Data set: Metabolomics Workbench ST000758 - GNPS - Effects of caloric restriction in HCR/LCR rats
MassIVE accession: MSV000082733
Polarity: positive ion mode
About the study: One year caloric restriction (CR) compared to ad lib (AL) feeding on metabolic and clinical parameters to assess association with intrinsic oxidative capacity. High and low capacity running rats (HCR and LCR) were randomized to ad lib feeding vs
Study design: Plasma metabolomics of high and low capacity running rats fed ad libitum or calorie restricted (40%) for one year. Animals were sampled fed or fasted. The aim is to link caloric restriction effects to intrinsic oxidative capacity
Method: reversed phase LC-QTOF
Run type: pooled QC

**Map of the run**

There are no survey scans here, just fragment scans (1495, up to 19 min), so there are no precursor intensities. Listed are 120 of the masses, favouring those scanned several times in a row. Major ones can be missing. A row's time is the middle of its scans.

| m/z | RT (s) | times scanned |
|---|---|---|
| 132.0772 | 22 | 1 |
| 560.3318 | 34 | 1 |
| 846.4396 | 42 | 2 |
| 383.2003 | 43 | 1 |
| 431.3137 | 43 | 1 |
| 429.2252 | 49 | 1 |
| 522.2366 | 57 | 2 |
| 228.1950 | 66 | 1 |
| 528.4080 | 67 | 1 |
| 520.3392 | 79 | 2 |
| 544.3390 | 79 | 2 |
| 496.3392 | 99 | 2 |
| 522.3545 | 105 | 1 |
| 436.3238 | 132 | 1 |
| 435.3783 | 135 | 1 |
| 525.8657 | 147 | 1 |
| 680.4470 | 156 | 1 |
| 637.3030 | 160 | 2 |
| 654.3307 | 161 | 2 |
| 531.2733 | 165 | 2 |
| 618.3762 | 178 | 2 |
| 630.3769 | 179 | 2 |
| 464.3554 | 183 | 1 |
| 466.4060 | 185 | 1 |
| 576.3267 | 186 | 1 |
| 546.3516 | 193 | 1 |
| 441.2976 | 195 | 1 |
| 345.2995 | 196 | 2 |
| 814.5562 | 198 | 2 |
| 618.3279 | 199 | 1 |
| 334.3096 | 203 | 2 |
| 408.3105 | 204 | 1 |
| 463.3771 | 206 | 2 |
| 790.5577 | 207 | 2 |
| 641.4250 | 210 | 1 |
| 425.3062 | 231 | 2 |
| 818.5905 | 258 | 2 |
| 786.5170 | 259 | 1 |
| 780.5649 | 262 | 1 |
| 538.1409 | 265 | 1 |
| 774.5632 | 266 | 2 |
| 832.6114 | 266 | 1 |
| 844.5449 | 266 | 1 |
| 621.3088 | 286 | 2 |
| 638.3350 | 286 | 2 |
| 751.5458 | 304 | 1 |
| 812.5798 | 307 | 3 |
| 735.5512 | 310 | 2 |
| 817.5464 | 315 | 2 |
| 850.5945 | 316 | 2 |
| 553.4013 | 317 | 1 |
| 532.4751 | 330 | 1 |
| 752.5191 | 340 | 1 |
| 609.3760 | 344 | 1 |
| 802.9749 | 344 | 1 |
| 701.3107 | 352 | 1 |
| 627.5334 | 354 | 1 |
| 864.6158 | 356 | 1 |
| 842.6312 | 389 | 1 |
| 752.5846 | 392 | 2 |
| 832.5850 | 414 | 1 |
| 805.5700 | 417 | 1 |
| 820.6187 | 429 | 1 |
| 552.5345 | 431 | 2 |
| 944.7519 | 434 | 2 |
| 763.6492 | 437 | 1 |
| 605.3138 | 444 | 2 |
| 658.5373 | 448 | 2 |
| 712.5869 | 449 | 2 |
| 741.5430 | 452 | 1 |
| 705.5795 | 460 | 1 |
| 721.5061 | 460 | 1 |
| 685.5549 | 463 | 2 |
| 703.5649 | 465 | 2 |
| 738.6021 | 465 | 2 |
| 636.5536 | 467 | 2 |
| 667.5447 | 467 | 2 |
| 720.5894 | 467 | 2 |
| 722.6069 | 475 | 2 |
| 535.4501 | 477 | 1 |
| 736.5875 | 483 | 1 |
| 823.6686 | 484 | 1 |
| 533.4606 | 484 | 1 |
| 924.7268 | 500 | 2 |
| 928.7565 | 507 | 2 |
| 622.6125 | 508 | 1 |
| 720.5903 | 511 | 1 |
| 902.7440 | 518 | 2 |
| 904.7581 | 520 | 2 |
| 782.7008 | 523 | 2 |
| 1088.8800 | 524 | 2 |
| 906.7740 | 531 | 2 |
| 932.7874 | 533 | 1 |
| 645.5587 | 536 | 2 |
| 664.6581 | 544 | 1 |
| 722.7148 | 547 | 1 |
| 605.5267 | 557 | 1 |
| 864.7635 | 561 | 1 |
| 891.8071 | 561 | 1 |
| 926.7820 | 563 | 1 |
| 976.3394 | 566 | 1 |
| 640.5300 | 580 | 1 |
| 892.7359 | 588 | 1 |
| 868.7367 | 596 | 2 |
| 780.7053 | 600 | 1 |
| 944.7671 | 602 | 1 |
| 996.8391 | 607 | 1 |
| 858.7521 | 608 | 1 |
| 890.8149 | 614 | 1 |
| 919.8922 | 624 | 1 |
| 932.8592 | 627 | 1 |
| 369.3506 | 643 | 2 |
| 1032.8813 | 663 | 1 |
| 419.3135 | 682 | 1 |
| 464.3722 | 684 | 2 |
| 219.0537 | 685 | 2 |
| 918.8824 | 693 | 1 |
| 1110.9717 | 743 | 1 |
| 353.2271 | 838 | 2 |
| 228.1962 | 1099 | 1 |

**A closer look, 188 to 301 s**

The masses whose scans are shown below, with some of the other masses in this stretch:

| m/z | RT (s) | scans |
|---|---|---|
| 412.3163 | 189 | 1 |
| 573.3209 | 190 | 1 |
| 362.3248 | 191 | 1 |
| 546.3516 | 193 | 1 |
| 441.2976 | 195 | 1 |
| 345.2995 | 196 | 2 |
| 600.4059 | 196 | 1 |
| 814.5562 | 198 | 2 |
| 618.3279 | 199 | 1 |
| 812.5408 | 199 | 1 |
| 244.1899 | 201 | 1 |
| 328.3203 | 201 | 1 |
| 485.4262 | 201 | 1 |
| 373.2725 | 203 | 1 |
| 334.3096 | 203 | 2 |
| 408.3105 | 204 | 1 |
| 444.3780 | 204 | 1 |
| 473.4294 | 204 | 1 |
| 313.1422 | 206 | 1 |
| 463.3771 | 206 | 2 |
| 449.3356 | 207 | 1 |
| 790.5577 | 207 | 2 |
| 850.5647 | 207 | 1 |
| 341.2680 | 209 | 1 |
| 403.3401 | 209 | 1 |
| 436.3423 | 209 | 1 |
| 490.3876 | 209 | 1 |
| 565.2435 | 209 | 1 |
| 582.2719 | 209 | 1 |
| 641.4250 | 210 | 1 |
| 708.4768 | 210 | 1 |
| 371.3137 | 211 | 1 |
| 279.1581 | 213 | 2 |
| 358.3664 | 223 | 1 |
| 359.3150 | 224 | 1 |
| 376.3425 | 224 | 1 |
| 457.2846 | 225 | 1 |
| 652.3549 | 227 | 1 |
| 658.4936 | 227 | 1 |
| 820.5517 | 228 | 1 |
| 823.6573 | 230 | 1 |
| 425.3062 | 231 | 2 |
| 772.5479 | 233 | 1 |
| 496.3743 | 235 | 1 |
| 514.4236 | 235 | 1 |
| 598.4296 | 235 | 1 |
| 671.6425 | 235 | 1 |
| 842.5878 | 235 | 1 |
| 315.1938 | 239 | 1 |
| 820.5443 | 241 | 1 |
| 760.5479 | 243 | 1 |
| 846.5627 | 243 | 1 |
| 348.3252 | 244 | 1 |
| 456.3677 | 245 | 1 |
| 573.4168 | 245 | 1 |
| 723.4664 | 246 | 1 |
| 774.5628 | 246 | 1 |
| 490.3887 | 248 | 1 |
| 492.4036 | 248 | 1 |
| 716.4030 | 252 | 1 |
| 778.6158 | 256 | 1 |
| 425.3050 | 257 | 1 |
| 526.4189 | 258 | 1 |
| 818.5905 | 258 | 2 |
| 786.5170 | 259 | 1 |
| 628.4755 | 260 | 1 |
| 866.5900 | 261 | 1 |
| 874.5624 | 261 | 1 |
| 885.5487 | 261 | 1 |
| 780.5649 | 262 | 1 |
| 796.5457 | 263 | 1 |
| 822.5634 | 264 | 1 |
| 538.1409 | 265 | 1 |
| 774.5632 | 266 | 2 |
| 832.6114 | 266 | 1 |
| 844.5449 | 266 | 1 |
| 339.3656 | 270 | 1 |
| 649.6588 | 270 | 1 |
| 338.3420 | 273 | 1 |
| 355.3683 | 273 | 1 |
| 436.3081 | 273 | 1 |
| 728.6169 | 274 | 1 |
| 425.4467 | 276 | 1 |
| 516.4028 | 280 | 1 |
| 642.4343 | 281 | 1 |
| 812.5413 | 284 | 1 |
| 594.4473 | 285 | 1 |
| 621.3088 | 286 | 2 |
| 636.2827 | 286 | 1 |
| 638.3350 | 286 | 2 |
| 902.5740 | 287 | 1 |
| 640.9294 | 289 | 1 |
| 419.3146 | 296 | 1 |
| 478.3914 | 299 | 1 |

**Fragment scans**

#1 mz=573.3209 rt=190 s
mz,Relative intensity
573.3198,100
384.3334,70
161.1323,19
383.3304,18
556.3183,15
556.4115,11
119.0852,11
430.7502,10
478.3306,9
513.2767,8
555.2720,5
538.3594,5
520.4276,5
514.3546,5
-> By mass alone: 161.1323 C12H17+, 119.0852 C9H11+. No formula scored well. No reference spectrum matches.

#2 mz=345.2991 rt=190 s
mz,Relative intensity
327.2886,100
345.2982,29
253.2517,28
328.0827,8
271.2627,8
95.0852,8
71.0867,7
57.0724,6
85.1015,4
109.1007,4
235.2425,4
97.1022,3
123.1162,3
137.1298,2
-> The ion is C20H41O4+. Confidence 1.00. Class: Glycerolipids.
Peaks:
345.2982: precursor
327.2886: C20H39O3+ (H2O lost)
271.2627: C17H35O2+ (C3H6O2 lost)
253.2517: C17H33O+ (C3H8O3 lost)
109.1007: C8H13+
95.0852: C7H11+
85.1015: C6H13+

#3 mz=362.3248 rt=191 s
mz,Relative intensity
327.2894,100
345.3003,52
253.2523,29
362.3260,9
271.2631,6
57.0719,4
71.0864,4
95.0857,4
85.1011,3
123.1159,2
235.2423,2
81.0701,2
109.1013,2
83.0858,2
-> Likely the lipid MG 17:0 (C20H40O4, [M+NH4]+). Confidence 0.83.
Peaks:
362.3260: precursor
345.3003: C20H41O4+ (NH3 lost)
327.2894: C20H39O3+ (H2O + NH3 lost)
271.2631: C17H35O2+ (C3H9NO2 lost)
253.2523: C17H33O+

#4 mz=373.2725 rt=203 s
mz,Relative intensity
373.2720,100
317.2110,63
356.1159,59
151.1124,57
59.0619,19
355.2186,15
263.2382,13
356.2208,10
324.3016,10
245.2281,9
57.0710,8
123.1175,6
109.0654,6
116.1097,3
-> Tentative composition C24H37O3+. Confidence 0.66.
Peaks:
373.2720: precursor
317.2110: C20H29O3+ (C4H8 lost)
263.2382: C18H31O+ (C6H6O2 lost)
245.2281: C18H29+ (C6H8O3 lost)
151.1124: C10H15O+
123.1175: C9H15+
109.0654: C7H9O+

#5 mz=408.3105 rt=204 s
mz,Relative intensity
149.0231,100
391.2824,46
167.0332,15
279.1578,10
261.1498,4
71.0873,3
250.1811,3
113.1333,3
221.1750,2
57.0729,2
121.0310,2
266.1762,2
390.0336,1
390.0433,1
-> C24H42NO4+; most likely C24H38O4 as [M+NH4]+. No structure assigned. Confidence 0.87. Class: Benzene and substituted derivatives.
Peaks:
391.2824: C24H39O4+ (NH3 lost)
279.1578: C16H23O4+ (C8H19N lost)
167.0332: C8H7O4+
149.0231: C8H5O3+

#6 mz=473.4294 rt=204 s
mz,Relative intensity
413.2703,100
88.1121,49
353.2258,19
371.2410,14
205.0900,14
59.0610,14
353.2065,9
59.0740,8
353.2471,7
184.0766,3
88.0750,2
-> By mass alone: 88.1121 C5H14N+, 59.0610 C2H7N2+. No formula scored well. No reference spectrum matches.

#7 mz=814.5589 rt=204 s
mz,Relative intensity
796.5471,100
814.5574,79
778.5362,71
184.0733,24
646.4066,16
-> Tentative composition C44H81NO10P+. Confidence 0.83. Class: Glycerophospholipids.
Peaks:
814.5574: precursor
796.5471: C44H79NO9P+ (H2O lost)
778.5362: C44H77NO8P+ (2 H2O lost)
646.4066: C33H61NO9P+ (C11H20O lost)
184.0733: C5H15NO4P+

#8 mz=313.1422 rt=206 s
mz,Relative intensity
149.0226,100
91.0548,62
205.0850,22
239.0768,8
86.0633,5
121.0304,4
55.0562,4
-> [M+H]+ of C19H20O4; probably Benzyl butyl phthalate, CCCCOC(=O)c1ccccc1C(=O)OCc1ccccc1 or a near isomer. Confidence 0.81. Class: Benzene and substituted derivatives.
Peaks:
205.0850: C12H13O3+ (C7H8O lost)
149.0226: C8H5O3+ (C11H16O lost)
91.0548: C7H7+
Ranked candidates for C19H20O4 [M+H]+:
45% Benzyl butyl phthalate, CCCCOC(=O)c1ccccc1C(=O)OCc1ccccc1
55% none of these

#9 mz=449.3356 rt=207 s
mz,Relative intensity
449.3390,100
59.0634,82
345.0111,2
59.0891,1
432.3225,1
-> The ion is C26H45N2O4+. This ion alone may not settle the call.

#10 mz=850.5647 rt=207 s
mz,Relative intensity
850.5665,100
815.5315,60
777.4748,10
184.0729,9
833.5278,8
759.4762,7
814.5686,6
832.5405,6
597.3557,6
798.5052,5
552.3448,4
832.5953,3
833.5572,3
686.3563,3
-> Tentative composition C48H76N5O8+. Confidence 0.59.
Peaks:
850.5665: precursor
832.5405: C48H72N4O8+•
815.5315: C48H71N4O7+ (H2O + NH3 lost)
759.4762: C46H65NO8+•
597.3557: C34H49N2O7+
552.3448: C32H46N3O5+

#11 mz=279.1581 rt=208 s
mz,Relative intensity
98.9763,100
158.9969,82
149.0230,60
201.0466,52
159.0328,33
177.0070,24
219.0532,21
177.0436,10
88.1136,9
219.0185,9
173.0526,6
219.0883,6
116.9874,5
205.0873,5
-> Probably not a sample metabolite as such: calcium adduct ion, CaC10H27N2O4+. Confidence 0.73.

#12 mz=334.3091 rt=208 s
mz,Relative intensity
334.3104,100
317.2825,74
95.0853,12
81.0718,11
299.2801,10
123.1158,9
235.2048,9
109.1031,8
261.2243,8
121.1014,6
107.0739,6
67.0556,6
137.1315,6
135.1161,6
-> The ion is C22H40NO+. A better scan would help confirm this. Confidence 0.92.
Peaks:
334.3104: precursor
317.2825: C22H37O+ (NH3 lost)
235.2048: C16H27O+ (C6H13N lost)
135.1161: C10H15+ (C12H25NO lost)
121.1014: C9H13+
95.0853: C7H11+

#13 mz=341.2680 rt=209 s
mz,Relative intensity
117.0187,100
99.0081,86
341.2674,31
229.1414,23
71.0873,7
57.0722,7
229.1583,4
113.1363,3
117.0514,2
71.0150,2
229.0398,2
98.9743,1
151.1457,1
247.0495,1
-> C20H37O4+; most likely C20H36O4 as [M+H]+. No structure assigned. Confidence 0.71. Class: Fatty Acyls. This ion alone may not settle the call.
Peaks:
341.2674: precursor
117.0187: C4H5O4+
99.0081: C4H3O3+

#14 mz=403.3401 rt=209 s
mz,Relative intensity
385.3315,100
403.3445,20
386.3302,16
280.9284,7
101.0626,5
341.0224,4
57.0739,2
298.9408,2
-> C23H47O5+; most likely C23H46O5 as [M+H]+. No structure assigned. A better scan would help confirm this. Confidence 0.87.
Peaks:
403.3445: precursor
385.3315: C23H45O4+ (H2O lost)
Ranked candidates for C23H46O5 [M+H]+:
17% [3-hydroxy-2,2-bis(hydroxymethyl)propyl] octadecanoate, CCCCCCCCCCCCCCCCCC(=O)OCC(CO)(CO)CO
4% [2-hydroxy-3-(2-hydroxyethoxy)propyl] octadecanoate, CCCCCCCCCCCCCCCCCC(=O)OCC(O)COCCO
4% CC(C)CCCCCCCCCCCCCCC(=O)OCC(CO)(CO)CO
75% none of these

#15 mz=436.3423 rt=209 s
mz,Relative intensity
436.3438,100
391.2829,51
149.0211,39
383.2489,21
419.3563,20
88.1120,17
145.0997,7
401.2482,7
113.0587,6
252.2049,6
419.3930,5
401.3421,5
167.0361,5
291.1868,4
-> Tentative composition C26H46NO4+.

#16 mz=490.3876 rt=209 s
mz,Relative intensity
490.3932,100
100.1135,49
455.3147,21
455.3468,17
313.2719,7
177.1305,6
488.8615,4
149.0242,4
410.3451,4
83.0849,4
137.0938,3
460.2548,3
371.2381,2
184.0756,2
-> The ion is C30H52NO4+. A better scan would help confirm this.

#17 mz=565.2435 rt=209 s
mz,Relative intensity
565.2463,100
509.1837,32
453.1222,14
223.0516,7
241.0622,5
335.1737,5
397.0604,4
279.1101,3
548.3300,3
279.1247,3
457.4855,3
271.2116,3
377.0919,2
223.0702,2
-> Tentative composition C29H43O7P2+. Confidence 0.58.
Peaks:
565.2463: precursor
509.1837: C25H35O7P2+ (C4H8 lost)
453.1222: C21H27O7P2+ (C8H16 lost)
397.0604: C17H19O7P2+ (C12H24 lost)
377.0919: C15H23O7P2+ (C14H20 lost)
335.1737: C12H33O6P2+
241.0622: C11H14O4P+
223.0516: C11H12O3P+

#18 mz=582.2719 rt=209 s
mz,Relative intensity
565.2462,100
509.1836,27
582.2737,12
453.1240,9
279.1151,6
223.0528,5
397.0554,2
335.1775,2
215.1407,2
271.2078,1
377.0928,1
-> Tentative composition C29H46NO7P2+. Confidence 0.59.
Peaks:
582.2737: precursor
565.2462: C29H43O7P2+ (NH3 lost)
509.1836: C25H35O7P2+ (C4H11N lost)
453.1240: C21H27O7P2+ (C8H19N lost)
279.1151: C15H20O3P+
223.0528: C11H12O3P+

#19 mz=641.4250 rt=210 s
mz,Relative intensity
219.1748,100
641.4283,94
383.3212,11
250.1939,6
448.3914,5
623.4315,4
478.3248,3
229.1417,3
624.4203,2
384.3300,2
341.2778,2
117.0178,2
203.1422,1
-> Tentative composition C32H63N2NaO7P+. This ion alone may not settle the call. Confidence 0.63.
Peaks:
641.4283: precursor
219.1748: C15H23O+

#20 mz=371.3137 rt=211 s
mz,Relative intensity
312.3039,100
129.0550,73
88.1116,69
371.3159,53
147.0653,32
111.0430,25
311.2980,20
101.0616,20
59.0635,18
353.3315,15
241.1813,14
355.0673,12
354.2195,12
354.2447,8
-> C22H43O4+; most likely C22H42O4 as [M+H]+. No structure assigned. Confidence 0.96.
Peaks:
371.3159: precursor
241.1813: C14H25O3+ (C8H18O lost)
147.0653: C6H11O4+
129.0550: C6H9O3+

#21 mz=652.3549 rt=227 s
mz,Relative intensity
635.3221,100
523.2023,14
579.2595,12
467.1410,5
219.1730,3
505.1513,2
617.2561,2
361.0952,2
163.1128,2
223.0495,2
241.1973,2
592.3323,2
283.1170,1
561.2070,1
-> Tentative composition C34H56NO7P2+.

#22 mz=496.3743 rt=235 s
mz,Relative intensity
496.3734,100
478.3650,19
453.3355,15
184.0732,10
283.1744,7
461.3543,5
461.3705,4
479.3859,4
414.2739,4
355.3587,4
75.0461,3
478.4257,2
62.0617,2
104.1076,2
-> The ion is C25H55NO6P+. Confidence 0.93. Class: Glycerophospholipids.
Peaks:
496.3734: precursor
478.3650: C25H53NO5P+ (H2O lost)
453.3355: C23H50O6P+ (C2H5N lost)
355.3587: C23H47O2+ (C2H8NO4P lost)
184.0732: C5H15NO4P+
104.1076: C5H14NO+

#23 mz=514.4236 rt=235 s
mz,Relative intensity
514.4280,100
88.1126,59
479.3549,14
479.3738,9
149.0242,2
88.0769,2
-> By mass alone: 88.1126 C5H14N+. Ranked ion formulas (unconfirmed): C33H56NO3+ 0.64. Top candidate: [M+H]+ of C33H55NO3. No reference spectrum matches.

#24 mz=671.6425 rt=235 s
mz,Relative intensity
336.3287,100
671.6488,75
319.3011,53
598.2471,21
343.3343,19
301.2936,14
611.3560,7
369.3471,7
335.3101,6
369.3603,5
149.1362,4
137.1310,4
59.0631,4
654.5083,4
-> The ion is C44H83N2O2+. Confidence 0.98.
Peaks:
671.6488: precursor
369.3471: C22H45N2O2+
336.3287: C22H42NO+
319.3011: C22H39O+

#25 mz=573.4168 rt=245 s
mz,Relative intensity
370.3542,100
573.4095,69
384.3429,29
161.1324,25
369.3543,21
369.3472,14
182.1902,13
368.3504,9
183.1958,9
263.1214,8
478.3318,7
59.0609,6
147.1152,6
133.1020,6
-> By mass alone: 161.1324 C12H17+, 133.1020 C10H13+, 59.0609 C2H7N2+. No formula scored well. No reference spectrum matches.

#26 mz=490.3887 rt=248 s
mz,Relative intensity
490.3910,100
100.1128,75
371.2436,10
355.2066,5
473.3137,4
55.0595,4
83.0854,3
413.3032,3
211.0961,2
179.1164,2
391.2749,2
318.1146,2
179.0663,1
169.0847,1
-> C30H52NO4+; most likely C30H51NO4 as [M+H]+. No structure assigned. Confidence 0.93. Class: Steroids and steroid derivatives.
Peaks:
490.3910: precursor
413.3032: C27H41O3+
100.1128: C6H14N+
83.0854: C6H11+

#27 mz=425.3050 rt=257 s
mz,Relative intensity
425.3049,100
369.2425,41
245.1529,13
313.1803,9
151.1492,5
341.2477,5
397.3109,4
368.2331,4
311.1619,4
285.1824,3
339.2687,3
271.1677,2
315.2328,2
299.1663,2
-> The ion is C28H41O3+. Confidence 0.92.
Peaks:
425.3049: precursor
397.3109: C27H41O2+ (CO lost)
369.2425: C24H33O3+ (C4H8 lost)
341.2477: C23H33O2+ (C5H8O lost)
339.2687: C24H35O+ (C4H6O2 lost)
315.2328: C21H31O2+ (C7H10O lost)
313.1803: C20H25O3+ (C8H16 lost)
245.1529: C16H21O2+ (C12H20O lost)
151.1492: C11H19+

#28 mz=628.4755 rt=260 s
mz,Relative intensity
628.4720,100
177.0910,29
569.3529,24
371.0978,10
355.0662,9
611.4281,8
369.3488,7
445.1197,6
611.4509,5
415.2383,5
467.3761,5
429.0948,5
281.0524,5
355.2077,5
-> Neutral losses: NH3 to 611.4509. No formula scored well. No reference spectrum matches.

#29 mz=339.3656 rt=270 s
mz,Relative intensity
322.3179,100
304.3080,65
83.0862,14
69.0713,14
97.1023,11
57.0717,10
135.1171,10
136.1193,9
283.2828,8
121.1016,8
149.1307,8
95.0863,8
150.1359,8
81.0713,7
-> By mass alone: 135.1171 C10H15+, 121.1016 C9H13+, 97.1023 C7H13+, 95.0863 C7H11+, 83.0862 C6H11+. No formula scored well. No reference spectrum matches.

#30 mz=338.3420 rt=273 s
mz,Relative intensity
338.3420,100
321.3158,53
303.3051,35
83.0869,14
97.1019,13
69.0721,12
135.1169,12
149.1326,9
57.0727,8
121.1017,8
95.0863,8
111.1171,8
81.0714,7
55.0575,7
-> Tentatively the lipid FA 22:1 amide (C22H43NO, [M+H]+). Confidence 0.51.
Peaks:
338.3420: precursor
321.3158: C22H41O+ (NH3 lost)
303.3051: C22H39+ (H2O + NH3 lost)
149.1326: C11H17+
135.1169: C10H15+
121.1017: C9H13+
111.1171: C8H15+
97.1019: C7H13+
95.0863: C7H11+

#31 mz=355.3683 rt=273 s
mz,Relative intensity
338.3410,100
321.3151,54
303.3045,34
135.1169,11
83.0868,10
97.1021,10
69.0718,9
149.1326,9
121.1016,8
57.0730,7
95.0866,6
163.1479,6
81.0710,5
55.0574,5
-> Comes out with scan 30, and the two masses fit one molecule, C22H43NO, as [M+H]+ there and [M+NH4]+ here. That would make the ion C22H47N2O+.
Peaks:
338.3410: C22H44NO+ (NH3 lost)
163.1479: C12H19+
149.1326: C11H17+
135.1169: C10H15+
121.1016: C9H13+
97.1021: C7H13+
95.0866: C7H11+
81.0710: C6H9+

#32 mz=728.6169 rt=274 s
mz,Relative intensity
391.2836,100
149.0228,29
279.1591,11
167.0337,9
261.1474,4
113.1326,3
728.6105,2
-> Ranked ion formulas (unconfirmed): C46H82NO5+ 0.71. Top candidate: [M+NH4]+ of C46H78O5. Assuming C46H82NO5+: fragment formulas: 391.2836 C24H39O4+, 279.1591 C16H23O4+, 261.1474 C16H21O3+, 167.0337 C8H7O4+, 149.0228 C8H5O3+. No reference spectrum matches.

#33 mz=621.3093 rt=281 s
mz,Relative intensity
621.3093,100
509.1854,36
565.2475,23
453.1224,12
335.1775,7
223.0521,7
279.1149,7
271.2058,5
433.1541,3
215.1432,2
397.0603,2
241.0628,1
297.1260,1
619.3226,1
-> C33H51O7P2+; most likely C33H50O7P2 as [M+H]+. No structure assigned. Confidence 0.94. Class: Benzene and substituted derivatives.
Peaks:
621.3093: precursor
565.2475: C29H43O7P2+ (C4H8 lost)
509.1854: C25H35O7P2+ (C8H16 lost)
453.1224: C21H27O7P2+ (C12H24 lost)
433.1541: C19H31O7P2+ (C14H20 lost)
397.0603: C17H19O7P2+
335.1775: C19H28O3P+
279.1149: C15H20O3P+
271.2058: C19H27O+
223.0521: C11H12O3P+
215.1432: C15H19O+

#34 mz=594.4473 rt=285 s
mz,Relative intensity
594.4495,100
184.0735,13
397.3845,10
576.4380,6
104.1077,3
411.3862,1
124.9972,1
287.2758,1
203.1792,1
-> lysophosphatidylcholine; LPC 23:0; C31H64NO7P; [M+H]+. The spectrum gives chain length, not branching or attachment site.
Peaks:
594.4495: precursor
576.4380: C31H63NO6P+ (H2O lost)
397.3845: C29H49+
184.0735: C5H15NO4P+
104.1077: C5H14NO+

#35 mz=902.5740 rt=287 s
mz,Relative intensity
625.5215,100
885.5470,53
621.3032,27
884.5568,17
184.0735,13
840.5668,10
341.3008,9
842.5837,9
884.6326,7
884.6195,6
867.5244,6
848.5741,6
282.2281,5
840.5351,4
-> Level 3: PI 38:5 | C47H81O13P | [M+NH4]+. Only the total of carbons and double bonds is known.
Peaks:
885.5470: C47H82O13P+ (NH3 lost)
840.5351: C45H79NO11P+ (C2H6O2 lost)
621.3032: C29H50O12P+

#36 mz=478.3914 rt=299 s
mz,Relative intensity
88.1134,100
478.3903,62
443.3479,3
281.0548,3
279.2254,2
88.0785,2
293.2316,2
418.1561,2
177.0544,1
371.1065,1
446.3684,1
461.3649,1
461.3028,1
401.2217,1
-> Tentative composition C29H52NO4+. A better scan would help confirm this.

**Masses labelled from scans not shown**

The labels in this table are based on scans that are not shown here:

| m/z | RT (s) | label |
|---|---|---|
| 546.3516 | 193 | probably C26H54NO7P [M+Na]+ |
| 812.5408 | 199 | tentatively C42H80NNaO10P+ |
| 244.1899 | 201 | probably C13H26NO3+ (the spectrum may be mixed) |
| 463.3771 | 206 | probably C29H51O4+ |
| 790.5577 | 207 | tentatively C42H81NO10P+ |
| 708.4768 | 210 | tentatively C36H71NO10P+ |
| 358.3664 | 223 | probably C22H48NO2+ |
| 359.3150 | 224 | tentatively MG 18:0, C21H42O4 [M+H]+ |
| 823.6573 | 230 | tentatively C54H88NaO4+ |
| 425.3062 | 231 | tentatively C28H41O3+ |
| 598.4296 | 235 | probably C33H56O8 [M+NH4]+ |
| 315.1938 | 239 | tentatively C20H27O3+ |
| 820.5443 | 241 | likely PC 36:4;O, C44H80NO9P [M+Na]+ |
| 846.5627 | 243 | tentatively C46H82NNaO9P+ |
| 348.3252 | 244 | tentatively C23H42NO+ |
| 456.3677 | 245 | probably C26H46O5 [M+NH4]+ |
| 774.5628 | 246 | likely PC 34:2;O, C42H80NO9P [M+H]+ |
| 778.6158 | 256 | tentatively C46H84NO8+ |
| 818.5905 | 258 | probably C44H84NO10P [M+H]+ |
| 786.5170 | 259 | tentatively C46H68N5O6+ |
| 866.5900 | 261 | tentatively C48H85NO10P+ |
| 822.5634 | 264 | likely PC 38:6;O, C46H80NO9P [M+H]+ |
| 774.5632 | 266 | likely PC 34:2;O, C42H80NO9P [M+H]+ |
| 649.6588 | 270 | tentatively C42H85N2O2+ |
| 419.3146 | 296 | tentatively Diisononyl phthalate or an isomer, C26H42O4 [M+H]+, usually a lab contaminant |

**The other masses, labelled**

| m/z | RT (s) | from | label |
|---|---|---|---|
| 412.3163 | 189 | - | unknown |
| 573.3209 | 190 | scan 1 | unknown |
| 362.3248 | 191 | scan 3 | likely MG 17:0, C20H40O4 [M+NH4]+ |
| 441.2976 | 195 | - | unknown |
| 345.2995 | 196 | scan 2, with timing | probably [M+H]+ of the molecule that gives 362.3248 (likely MG 17:0) |
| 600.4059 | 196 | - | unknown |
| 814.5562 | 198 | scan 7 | tentatively C44H81NO10P+ |
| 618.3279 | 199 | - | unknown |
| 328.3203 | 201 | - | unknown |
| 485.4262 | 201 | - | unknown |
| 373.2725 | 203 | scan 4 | tentatively C24H37O3+ |
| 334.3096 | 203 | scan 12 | probably C22H40NO+ |
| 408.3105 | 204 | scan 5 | probably C24H38O4 [M+NH4]+ |
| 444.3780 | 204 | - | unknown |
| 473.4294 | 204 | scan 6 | unknown |
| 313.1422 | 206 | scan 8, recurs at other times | likely Benzyl butyl phthalate or an isomer, C19H20O4 [M+H]+, usually a lab contaminant (perhaps background, or a peak's tail) |
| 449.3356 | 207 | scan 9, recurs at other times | probably C26H45N2O4+ (perhaps background, or a peak's tail) |
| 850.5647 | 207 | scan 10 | tentatively C48H76N5O8+ |
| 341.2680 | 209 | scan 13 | probably C20H36O4 [M+H]+ |
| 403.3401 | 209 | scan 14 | probably C23H46O5 [M+H]+ |
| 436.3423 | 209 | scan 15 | tentatively C26H46NO4+ |
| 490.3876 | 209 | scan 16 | probably C30H52NO4+ |
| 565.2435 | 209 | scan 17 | tentatively C29H43O7P2+ |
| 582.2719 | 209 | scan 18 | tentatively C29H46NO7P2+ |
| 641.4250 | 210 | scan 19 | tentatively C32H63N2NaO7P+ |
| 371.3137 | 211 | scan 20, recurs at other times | probably C22H42O4 [M+H]+ (perhaps background, or a peak's tail) |
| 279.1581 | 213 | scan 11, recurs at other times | probably a calcium adduct ion (perhaps background, or a peak's tail) |
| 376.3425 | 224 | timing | probably [M+NH4]+ of the molecule that gives 359.3150 (tentatively MG 18:0) |
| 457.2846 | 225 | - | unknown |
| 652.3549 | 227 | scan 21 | tentatively C34H56NO7P2+ |
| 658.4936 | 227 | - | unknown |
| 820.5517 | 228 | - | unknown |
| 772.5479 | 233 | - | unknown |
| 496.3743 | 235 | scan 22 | C25H55NO6P+ |
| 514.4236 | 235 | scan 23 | unknown |
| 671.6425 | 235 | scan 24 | C44H83N2O2+ |
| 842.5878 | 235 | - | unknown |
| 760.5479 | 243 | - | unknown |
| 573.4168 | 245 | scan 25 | unknown |
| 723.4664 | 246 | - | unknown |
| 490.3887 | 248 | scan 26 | probably C30H51NO4 [M+H]+ |
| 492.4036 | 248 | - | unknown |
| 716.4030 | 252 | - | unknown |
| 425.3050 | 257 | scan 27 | C28H41O3+ |
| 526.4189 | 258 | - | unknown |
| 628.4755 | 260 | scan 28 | unknown |
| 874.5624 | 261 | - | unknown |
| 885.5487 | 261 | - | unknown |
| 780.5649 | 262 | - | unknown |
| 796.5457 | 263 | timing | probably [M+Na]+ of the molecule that gives 774.5632 (likely PC 34:2;O) |
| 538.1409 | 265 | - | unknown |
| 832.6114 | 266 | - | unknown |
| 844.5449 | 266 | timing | probably [M+Na]+ of the molecule that gives 822.5634 (likely PC 38:6;O) |
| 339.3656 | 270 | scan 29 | unknown |
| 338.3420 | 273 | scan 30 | tentatively FA 22:1 amide, C22H43NO [M+H]+, usually a lab contaminant |
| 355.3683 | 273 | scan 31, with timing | probably [M+NH4]+ of the molecule that gives 338.3420 (tentatively FA 22:1 amide), usually a lab contaminant |
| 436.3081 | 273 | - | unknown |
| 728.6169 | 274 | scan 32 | unknown |
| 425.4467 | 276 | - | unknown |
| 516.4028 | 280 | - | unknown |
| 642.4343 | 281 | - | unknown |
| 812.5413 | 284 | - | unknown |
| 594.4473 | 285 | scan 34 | LPC 23:0, C31H64NO7P [M+H]+ |
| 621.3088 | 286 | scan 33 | probably C33H50O7P2 [M+H]+ |
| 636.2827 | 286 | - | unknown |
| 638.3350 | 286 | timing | probably [M+NH4]+ of the molecule that gives 621.3088 (C33H50O7P2) |
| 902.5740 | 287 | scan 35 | PI 38:5, C47H81O13P [M+NH4]+ |
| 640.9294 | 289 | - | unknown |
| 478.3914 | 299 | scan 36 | tentatively C29H52NO4+ |

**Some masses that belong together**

- At 191 s, 2 masses probably come from one molecule, likely MG 17:0 (C20H40O4): 362.3248 [M+NH4]+ and 345.2995 [M+H]+.
- At 224 s, 2 masses probably come from one molecule, tentatively MG 18:0 (C21H42O4): 359.3150 [M+H]+ and 376.3425 [M+NH4]+.
- At 264 s, 2 masses probably come from one molecule, likely PC 38:6;O (C46H80NO9P): 822.5634 [M+H]+ and 844.5449 [M+Na]+.
- At 266 s, 2 masses probably come from one molecule, likely PC 34:2;O (C42H80NO9P): 774.5632 [M+H]+ and 796.5457 [M+Na]+.
- At 273 s, 2 masses probably come from one molecule, tentatively FA 22:1 amide (C22H43NO), usually a lab contaminant: 338.3420 [M+H]+ and 355.3683 [M+NH4]+.
- At 286 s, 2 masses probably come from one molecule, C33H50O7P2: 621.3088 [M+H]+ and 638.3350 [M+NH4]+.